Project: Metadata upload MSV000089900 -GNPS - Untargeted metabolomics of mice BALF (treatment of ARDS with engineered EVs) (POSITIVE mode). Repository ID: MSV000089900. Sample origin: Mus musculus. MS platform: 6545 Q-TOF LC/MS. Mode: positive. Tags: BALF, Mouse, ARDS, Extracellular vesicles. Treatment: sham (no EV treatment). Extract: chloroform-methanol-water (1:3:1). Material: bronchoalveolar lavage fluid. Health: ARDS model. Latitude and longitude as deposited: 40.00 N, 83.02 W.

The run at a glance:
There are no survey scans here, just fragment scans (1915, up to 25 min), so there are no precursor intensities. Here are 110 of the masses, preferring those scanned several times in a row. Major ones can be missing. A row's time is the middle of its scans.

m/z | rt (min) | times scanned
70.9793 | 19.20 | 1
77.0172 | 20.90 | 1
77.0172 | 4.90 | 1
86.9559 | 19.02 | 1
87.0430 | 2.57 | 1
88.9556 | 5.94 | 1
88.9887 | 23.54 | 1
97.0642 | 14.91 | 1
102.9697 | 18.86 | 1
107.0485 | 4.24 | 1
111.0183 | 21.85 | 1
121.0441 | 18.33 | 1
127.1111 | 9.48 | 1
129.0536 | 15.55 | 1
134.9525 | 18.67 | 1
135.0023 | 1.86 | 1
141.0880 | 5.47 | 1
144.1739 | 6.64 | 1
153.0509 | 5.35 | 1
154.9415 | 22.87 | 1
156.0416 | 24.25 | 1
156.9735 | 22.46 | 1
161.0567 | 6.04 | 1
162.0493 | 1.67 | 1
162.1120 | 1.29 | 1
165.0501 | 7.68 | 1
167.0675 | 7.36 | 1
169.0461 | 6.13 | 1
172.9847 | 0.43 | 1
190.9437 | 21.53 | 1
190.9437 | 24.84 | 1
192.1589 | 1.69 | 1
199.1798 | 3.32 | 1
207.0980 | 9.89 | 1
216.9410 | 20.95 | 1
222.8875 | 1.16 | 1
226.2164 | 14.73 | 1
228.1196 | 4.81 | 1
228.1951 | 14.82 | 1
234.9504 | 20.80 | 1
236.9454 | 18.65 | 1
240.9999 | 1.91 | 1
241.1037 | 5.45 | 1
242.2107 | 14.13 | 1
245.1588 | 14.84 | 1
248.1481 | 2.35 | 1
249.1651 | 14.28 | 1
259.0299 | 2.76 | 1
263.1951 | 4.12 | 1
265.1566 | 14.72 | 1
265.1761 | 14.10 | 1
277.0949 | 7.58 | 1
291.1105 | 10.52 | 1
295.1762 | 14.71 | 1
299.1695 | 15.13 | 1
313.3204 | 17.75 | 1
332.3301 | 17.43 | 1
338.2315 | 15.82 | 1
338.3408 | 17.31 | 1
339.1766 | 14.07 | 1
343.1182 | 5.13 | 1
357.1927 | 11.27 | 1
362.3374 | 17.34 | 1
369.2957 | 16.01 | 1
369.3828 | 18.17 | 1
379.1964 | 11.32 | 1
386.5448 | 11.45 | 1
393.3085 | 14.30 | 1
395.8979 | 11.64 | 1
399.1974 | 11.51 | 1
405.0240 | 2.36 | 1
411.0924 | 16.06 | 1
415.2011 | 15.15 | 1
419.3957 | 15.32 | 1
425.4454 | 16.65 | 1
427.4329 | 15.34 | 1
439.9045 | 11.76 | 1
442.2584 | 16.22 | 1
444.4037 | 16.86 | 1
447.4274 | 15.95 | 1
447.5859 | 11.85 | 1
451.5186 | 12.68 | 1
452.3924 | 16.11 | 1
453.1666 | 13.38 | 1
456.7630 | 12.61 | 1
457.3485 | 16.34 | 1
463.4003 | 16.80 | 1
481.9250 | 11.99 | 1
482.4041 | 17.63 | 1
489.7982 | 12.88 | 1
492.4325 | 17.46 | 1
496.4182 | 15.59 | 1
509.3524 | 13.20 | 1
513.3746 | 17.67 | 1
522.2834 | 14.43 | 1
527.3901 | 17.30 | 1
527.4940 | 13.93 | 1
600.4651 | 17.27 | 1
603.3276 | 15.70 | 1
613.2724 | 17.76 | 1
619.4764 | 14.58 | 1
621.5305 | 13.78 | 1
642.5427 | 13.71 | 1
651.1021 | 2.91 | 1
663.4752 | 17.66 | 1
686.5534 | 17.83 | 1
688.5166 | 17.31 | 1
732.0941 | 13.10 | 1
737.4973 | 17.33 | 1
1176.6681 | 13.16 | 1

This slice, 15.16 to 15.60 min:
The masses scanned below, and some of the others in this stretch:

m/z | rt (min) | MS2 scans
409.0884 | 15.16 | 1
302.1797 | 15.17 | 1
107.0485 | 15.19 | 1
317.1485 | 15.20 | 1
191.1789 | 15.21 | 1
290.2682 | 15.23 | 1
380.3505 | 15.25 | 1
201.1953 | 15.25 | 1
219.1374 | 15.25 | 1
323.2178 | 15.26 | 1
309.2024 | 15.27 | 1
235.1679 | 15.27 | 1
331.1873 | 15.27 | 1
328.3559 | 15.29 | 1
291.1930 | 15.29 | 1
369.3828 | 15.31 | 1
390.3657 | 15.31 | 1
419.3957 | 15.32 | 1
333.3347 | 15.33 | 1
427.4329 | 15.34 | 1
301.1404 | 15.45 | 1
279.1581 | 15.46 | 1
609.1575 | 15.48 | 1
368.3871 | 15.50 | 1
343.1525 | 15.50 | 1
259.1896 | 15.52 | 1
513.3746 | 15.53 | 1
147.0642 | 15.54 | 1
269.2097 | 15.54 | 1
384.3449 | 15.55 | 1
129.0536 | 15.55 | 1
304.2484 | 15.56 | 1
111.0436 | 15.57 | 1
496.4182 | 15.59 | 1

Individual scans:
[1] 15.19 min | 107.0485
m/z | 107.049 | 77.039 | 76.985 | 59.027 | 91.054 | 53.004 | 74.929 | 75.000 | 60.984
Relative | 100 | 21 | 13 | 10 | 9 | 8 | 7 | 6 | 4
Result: Ion formula probably C7H7O+.

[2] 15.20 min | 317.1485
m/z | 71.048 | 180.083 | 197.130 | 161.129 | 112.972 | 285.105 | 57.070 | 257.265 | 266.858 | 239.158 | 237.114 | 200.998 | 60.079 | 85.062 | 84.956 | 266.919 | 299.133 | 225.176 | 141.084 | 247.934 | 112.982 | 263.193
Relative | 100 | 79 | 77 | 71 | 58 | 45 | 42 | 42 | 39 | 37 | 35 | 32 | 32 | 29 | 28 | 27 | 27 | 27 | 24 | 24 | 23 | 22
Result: No annotation.

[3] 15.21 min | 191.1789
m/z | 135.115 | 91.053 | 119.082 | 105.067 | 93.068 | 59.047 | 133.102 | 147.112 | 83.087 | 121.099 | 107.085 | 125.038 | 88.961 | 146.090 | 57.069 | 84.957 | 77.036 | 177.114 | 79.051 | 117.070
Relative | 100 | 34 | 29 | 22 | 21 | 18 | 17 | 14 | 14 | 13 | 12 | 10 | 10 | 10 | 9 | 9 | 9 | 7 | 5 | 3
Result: Ion formula C14H23+; adduct and structure open. A better scan would help confirm this. Some main peaks are unassigned, so the spectrum may be mixed.

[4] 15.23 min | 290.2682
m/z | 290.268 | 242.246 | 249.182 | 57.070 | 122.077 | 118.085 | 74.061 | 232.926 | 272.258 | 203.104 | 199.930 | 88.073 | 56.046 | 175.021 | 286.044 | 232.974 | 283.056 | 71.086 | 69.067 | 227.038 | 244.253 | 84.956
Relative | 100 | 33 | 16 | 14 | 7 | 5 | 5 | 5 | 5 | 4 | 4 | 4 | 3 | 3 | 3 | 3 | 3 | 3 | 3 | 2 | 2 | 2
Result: C16H36NO3+; most likely C16H35NO3 as [M+H]+. No structure assigned. Confidence 0.83.
Fragment ions:
  m/z 290.268 C16H36NO3+ (precursor)
  m/z 272.258 C16H34NO2+ loss of H2O
  m/z 242.246 C15H32NO+ loss of CH4O2
  m/z 118.085 C5H12NO2+
  m/z 74.061 C3H8NO+
  m/z 71.086 C5H11+
  m/z 57.070 C4H9+

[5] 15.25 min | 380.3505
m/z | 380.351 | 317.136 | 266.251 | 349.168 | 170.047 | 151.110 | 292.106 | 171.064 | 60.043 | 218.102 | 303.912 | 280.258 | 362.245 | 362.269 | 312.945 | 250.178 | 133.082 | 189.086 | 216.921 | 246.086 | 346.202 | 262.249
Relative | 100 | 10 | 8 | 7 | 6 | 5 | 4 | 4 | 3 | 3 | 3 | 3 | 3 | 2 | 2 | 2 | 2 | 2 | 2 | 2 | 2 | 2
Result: No confident match or formula.

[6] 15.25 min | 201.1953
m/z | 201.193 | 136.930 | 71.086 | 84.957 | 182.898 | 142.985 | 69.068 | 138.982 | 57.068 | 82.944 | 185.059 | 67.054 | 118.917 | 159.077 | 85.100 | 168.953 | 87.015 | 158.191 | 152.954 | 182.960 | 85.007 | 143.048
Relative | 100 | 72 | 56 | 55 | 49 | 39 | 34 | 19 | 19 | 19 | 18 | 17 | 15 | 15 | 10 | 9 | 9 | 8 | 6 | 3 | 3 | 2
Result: No confident match or formula.

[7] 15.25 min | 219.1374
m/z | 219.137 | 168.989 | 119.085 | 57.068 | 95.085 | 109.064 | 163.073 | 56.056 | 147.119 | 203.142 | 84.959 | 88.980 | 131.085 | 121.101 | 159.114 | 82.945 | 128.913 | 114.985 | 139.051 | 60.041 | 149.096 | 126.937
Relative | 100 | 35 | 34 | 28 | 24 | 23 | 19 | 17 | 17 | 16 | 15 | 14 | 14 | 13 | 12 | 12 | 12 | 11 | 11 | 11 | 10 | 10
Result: Ion formula probably C14H19O2+.

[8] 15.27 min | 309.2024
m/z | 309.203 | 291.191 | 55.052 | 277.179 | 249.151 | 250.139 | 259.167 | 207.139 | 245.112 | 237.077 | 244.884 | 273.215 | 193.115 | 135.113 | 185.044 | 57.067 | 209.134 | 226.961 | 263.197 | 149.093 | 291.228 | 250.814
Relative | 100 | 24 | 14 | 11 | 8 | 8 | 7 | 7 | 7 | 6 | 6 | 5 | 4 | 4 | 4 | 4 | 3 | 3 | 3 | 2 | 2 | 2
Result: Ion formula probably C16H30NaO4+.

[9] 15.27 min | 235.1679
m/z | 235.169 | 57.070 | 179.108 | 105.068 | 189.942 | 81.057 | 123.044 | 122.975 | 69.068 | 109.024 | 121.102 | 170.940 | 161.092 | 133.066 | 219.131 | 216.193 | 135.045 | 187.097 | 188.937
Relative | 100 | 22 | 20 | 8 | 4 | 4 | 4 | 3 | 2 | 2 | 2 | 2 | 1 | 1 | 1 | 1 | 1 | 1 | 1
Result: C15H23O2+; most likely C15H22O2 as [M+H]+. No structure assigned. A better scan would help confirm this. Confidence 0.83.
Structure candidates for C15H22O2 [M+H]+, most likely first:
  Petasol, C=C(C)C1CC2(C)C(=CC1=O)CCC(O)C2C: 0.32
  3,5-Ditert-butyl-4-hydroxybenzaldehyde, CC(C)(C)c1cc(C=O)cc(C(C)(C)C)c1O: 0.06
  none of these: 0.62
Fragment ions:
  m/z 235.169 C15H23O2+ (precursor)
  m/z 123.044 C7H7O2+
  m/z 121.102 C9H13+
  m/z 105.068 C8H9+
  m/z 57.070 C4H9+

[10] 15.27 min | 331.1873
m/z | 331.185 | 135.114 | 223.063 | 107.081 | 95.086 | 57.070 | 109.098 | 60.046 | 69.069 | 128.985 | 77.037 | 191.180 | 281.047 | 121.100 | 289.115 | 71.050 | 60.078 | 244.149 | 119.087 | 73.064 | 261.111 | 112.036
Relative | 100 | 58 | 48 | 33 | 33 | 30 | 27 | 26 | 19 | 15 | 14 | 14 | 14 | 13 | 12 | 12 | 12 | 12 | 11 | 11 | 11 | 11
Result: Ion formula probably C18H28NaO4+.

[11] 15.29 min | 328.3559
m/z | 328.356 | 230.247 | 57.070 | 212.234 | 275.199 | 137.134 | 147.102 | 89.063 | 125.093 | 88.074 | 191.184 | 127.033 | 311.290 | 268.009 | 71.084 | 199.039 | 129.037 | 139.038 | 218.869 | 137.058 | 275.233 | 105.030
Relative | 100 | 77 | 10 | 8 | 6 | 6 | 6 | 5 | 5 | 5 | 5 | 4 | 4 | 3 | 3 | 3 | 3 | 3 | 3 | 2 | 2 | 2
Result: Ion formula probably C21H46NO+. Confidence 0.74.
Structure candidates for C21H45NO [M+H]+, most likely first:
  N,N-di(heptan-2-yl)heptan-2-amine oxide, CCCCCC(C)[N+]([O-])(C(C)CCCCC)C(C)CCCCC: 0.19
  N,N-diheptylheptan-1-amine oxide, CCCCCCC[N+]([O-])(CCCCCCC)CCCCCCC: 0.04
  none of these: 0.77
Fragment ions:
  m/z 328.356 C21H46NO+ (precursor)
  m/z 230.247 C14H32NO+ loss of C7H14
  m/z 57.070 C4H9+

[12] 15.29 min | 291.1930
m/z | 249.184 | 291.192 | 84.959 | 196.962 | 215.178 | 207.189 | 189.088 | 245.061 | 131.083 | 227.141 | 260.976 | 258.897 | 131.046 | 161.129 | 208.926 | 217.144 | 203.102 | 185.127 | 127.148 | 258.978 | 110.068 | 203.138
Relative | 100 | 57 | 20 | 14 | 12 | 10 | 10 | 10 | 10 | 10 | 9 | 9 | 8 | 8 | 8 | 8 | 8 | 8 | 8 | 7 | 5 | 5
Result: Ion formula probably C16H28NaO3+. This ion alone may not settle the call. Confidence 0.68.
Fragment ions:
  m/z 291.192 C16H28NaO3+ (precursor)
  m/z 249.184 C16H25O2+
  m/z 215.178 C16H23+
  m/z 189.088 C10H14NaO2+
  m/z 131.046 C7H8NaO+
  m/z 127.148 C9H19+

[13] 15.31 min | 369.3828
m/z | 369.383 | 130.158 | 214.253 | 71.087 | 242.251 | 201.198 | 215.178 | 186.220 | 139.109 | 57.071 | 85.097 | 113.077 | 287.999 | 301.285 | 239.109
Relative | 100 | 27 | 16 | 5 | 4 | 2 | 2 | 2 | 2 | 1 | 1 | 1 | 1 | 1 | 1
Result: Ion formula probably C23H49N2O+. A better scan would help confirm this. Confidence 0.78.
Fragment ions:
  m/z 369.383 C23H49N2O+ (precursor)
  m/z 130.158 C8H20N+
  m/z 57.071 C4H9+

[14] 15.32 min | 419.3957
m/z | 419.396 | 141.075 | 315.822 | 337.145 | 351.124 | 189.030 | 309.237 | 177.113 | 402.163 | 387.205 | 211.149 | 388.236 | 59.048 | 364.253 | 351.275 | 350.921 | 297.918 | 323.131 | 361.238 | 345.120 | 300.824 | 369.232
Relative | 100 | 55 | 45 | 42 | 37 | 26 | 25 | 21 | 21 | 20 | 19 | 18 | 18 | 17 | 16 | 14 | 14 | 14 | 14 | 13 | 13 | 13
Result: No confident match or formula.

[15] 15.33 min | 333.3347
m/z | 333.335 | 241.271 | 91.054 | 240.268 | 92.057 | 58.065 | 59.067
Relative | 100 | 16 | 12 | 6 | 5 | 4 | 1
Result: C23H42N+; most likely C23H42N as [M]+. No structure assigned. What was isolated is the M+1 isotope of that ion. Confidence 0.87.

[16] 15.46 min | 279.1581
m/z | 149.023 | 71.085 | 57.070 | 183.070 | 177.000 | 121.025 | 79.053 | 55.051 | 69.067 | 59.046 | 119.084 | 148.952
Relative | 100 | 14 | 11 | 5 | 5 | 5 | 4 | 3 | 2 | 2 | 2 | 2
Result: C16H23O4+; most likely C16H22O4 as [M+H]+. No structure assigned. Confidence 0.96.
Structure candidates for C16H22O4 [M+H]+, most likely first:
  Octyl hydrogen phthalate, CCCCCCCCOC(=O)c1ccccc1C(=O)O: 0.25
  Diisobutyl phthalate, CC(C)COC(=O)c1ccccc1C(=O)OCC(C)C: 0.12
  Dibutyl phthalate, CCCCOC(=O)c1ccccc1C(=O)OCCCC: 0.10
  1-O-ethyl 2-O-hexyl benzene-1,2-dicarboxylate, CCCCCCOC(=O)c1ccccc1C(=O)OCC (in silico): 0.03
  none of these: 0.50
Fragment ions:
  m/z 149.023 C8H5O3+
  m/z 71.085 C5H11+
  m/z 57.070 C4H9+

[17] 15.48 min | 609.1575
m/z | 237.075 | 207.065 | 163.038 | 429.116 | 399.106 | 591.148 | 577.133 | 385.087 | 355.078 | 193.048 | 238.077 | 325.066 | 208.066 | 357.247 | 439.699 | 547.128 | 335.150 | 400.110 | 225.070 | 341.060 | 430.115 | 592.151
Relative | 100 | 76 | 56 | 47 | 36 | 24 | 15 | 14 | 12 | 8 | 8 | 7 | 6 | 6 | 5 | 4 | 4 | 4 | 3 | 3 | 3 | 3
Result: C31H29O13+; most likely C31H28O13 as [M+H]+. No structure assigned. Confidence 0.94.
Fragment ions:
  m/z 591.148 C31H27O12+ loss of H2O
  m/z 577.133 C30H25O12+ loss of CH4O
  m/z 429.116 C22H21O9+
  m/z 399.106 C21H19O8+
  m/z 237.075 C12H13O5+
  m/z 207.065 C11H11O4+
  m/z 193.048 C10H9O4+
  m/z 163.038 C9H7O3+

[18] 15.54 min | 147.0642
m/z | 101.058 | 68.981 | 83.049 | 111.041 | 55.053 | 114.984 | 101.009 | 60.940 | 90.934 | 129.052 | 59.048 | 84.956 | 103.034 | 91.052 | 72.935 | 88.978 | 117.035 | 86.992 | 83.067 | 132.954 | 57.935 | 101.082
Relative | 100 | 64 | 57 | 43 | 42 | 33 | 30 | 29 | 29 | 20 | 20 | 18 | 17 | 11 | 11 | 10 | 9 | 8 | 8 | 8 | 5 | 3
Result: Ion formula C6H11O4+; adduct and structure open. A better scan would help confirm this.

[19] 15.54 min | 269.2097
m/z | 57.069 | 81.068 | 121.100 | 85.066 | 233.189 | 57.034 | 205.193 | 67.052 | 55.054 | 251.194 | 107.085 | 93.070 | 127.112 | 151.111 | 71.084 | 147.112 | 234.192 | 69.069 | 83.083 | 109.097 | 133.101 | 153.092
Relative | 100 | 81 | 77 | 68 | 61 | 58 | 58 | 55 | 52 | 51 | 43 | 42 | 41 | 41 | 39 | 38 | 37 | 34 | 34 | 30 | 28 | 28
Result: Ion formula C16H29O3+; adduct and structure open. Confidence 0.98.
Structure candidates for C16H28O3 [M+H]+, most likely first:
  COC(C)(C)CCCC(C)CC=CC(C)=CC(=O)O: 0.15
  none of these: 0.85
Fragment ions:
  m/z 233.189 C16H25O+ loss of 2 H2O
  m/z 205.193 C15H25+ loss of CH2O2 + H2O
  m/z 151.111 C10H15O+
  m/z 133.101 C10H13+
  m/z 127.112 C8H15O+
  m/z 121.100 C9H13+
  m/z 107.085 C8H11+
  m/z 93.070 C7H9+
  m/z 71.084 C5H11+
  m/z 69.069 C5H9+
  m/z 57.069 C4H9+
  m/z 57.034 C3H5O+
  m/z 55.054 C4H7+

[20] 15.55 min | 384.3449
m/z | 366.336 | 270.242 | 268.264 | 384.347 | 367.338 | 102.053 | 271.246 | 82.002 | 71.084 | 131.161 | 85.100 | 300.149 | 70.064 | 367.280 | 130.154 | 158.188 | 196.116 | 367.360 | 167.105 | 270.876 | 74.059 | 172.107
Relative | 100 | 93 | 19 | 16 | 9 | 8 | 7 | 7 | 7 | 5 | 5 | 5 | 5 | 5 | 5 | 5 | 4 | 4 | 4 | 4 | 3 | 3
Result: Ion formula C23H46NO3+; adduct and structure open. Confidence 0.97.
Fragment ions:
  m/z 384.347 C23H46NO3+ (precursor)
  m/z 366.336 C23H44NO2+ loss of H2O
  m/z 270.242 C16H32NO2+
  m/z 268.264 C17H34NO+
  m/z 85.100 C6H13+
  m/z 71.084 C5H11+
  m/z 70.064 C4H8N+

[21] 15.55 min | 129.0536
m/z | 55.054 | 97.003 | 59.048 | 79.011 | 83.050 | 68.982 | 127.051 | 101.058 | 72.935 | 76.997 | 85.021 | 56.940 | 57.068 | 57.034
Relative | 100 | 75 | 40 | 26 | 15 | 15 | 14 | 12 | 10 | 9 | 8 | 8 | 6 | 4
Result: Ion formula C6H9O3+; adduct and structure open. Possibly formed in the source. Confidence 1.00.
Fragment ions:
  m/z 83.050 C5H7O+ loss of CH2O2
  m/z 59.048 C3H7O+ loss of C3H2O2
  m/z 57.034 C3H5O+ loss of C3H4O2
  m/z 55.054 C4H7+ loss of C2H2O3

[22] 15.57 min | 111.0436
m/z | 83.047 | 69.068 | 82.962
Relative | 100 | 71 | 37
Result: C6H7O2+; most likely C6H6O2 as [M+H]+. No structure assigned.

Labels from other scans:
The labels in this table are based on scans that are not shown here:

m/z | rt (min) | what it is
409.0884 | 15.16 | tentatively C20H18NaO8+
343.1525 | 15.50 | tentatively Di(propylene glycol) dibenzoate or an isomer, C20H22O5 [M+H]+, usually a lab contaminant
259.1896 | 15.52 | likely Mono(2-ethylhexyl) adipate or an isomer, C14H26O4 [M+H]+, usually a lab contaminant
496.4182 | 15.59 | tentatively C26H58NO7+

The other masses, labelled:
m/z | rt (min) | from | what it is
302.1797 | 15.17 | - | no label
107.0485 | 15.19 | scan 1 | tentatively C7H7O+
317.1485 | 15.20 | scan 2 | no label
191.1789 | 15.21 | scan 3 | probably C14H23+ (the spectrum may be mixed)
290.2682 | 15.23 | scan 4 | probably C16H35NO3 [M+H]+
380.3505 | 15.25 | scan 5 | no label
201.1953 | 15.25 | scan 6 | no label
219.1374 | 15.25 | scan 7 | tentatively C14H19O2+
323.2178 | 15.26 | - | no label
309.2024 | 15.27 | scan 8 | tentatively C16H30NaO4+
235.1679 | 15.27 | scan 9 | probably C15H22O2 [M+H]+
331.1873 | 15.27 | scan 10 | tentatively C18H28NaO4+
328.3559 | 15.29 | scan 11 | tentatively C21H46NO+
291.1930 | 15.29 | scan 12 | tentatively C16H28NaO3+
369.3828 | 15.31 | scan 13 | tentatively C23H49N2O+
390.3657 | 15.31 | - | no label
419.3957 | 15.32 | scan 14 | no label
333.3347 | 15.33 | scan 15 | perhaps an isotope peak of C23H42N+
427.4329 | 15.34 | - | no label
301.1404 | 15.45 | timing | probably [M+Na]+ of the molecule that gives 279.1581 (C16H22O4)
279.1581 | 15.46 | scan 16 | probably C16H22O4 [M+H]+
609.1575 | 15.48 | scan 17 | probably C31H28O13 [M+H]+
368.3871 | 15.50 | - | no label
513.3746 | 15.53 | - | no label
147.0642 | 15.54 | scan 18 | probably C6H11O4+
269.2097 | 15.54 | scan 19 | C16H29O3+
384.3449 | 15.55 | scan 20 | C23H46NO3+
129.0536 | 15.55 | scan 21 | C6H9O3+
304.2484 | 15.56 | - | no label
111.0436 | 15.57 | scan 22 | probably C6H6O2 [M+H]+

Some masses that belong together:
- At 15.46 min, 2 masses probably come from one molecule, C16H22O4: 279.1581 [M+H]+ and 301.1404 [M+Na]+.